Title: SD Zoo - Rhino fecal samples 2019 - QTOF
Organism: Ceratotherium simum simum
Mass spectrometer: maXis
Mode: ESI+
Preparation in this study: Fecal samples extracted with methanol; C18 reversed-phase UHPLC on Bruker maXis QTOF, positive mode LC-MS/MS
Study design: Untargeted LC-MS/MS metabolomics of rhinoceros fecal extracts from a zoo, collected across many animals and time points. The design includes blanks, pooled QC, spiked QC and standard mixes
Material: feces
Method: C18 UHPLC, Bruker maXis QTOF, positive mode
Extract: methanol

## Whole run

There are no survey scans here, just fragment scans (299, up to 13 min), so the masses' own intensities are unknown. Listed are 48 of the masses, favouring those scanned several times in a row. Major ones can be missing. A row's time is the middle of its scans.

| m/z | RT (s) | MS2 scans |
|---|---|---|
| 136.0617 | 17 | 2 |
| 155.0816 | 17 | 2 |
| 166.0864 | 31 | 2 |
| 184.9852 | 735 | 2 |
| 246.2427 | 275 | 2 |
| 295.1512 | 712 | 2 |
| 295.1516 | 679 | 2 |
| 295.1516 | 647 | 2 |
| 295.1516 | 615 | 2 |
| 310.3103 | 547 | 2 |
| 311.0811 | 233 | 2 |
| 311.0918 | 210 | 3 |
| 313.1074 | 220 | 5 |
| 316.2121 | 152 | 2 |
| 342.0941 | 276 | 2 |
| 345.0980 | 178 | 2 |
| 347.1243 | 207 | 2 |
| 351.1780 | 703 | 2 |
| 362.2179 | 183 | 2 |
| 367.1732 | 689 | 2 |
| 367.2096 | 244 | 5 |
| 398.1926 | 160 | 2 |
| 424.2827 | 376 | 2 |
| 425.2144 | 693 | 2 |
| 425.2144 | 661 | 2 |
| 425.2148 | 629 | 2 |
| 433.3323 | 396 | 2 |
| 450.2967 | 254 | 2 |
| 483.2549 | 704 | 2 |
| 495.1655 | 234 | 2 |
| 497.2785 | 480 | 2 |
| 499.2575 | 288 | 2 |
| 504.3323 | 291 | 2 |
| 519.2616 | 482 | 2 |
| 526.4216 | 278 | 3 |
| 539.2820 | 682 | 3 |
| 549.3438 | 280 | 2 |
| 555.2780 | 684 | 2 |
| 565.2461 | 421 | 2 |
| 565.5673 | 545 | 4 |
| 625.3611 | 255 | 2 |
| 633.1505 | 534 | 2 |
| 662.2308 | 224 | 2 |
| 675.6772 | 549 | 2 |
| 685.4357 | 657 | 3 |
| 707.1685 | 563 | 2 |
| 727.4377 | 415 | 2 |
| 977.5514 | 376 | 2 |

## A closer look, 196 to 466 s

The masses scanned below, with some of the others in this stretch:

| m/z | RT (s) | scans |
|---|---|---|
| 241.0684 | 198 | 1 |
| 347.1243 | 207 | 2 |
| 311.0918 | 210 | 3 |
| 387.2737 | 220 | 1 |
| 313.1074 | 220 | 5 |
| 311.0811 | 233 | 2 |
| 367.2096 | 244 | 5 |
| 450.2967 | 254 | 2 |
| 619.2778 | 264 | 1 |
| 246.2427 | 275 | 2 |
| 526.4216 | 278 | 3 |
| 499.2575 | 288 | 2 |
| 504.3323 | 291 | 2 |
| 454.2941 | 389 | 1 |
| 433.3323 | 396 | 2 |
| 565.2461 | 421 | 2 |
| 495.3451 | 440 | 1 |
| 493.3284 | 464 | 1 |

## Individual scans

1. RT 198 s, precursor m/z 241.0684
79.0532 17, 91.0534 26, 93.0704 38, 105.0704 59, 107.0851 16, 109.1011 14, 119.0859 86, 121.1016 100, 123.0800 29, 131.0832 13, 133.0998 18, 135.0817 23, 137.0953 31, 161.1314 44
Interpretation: Fragments with one fitting formula: 107.0851 C8H11+. Candidate ion formulas, none certain: C15H13OS+, score 0.36; C9H14NaO6+, score 0.13. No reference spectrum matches.

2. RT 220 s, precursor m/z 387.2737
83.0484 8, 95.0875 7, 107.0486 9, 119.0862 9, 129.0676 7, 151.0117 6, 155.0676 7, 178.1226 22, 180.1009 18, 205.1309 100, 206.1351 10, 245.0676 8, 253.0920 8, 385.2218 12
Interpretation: Ion formula C20H36N4NaO2+; adduct and structure open. A better scan would help confirm this. (p = 0.96).
Fragment ions:
- 83.0484: C5H7O+
- 107.0486: C7H7O+
- 119.0862: C9H11+
- 178.1226: C11H16NO+
- 180.1009: C8H12N4O+•
- 205.1309: C10H18N2NaO+

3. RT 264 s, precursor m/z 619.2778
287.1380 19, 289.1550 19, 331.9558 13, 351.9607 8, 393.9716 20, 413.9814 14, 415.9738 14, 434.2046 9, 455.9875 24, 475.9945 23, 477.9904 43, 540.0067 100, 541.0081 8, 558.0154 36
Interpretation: Ion formula C33H39N4O8+; adduct and structure open. A better scan would help confirm this. Much of the strong signal is not assigned to this ion.

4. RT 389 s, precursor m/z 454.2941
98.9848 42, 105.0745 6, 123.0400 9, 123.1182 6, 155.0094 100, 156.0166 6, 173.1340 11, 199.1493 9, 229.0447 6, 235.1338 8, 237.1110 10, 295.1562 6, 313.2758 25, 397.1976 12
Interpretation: Best ion formula, uncertain: C21H45NO7P+.

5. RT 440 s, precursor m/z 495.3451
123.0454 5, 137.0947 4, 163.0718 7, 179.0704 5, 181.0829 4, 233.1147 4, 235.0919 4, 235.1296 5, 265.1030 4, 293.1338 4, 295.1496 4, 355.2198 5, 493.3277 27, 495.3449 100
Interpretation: Best ion formula, uncertain: C30H48NaO4+.

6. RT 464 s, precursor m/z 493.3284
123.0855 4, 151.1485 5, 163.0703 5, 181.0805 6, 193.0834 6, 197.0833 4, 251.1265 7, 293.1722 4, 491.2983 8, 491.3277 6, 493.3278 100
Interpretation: Best ion formula, uncertain: C30H46NaO4+.

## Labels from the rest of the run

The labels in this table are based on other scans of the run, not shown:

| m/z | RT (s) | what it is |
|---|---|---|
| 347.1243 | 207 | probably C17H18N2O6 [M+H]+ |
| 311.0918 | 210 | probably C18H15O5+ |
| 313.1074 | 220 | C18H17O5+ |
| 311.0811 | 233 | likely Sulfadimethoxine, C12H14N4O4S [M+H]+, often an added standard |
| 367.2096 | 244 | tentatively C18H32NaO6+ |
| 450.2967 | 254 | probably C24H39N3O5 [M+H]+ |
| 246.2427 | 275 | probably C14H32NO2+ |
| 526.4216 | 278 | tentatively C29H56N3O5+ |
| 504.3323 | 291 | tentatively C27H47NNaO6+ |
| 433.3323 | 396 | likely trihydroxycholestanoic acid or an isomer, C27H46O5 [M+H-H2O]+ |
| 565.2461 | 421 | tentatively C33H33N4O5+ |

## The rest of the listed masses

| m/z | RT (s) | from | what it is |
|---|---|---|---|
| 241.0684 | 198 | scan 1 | not assigned |
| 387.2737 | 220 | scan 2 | probably C20H36N4NaO2+ |
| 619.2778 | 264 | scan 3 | probably C33H39N4O8+ (the spectrum may be mixed) |
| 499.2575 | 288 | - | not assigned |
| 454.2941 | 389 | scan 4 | tentatively C21H45NO7P+ |
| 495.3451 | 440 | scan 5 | tentatively C30H48NaO4+ |
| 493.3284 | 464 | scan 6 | tentatively C30H46NaO4+ |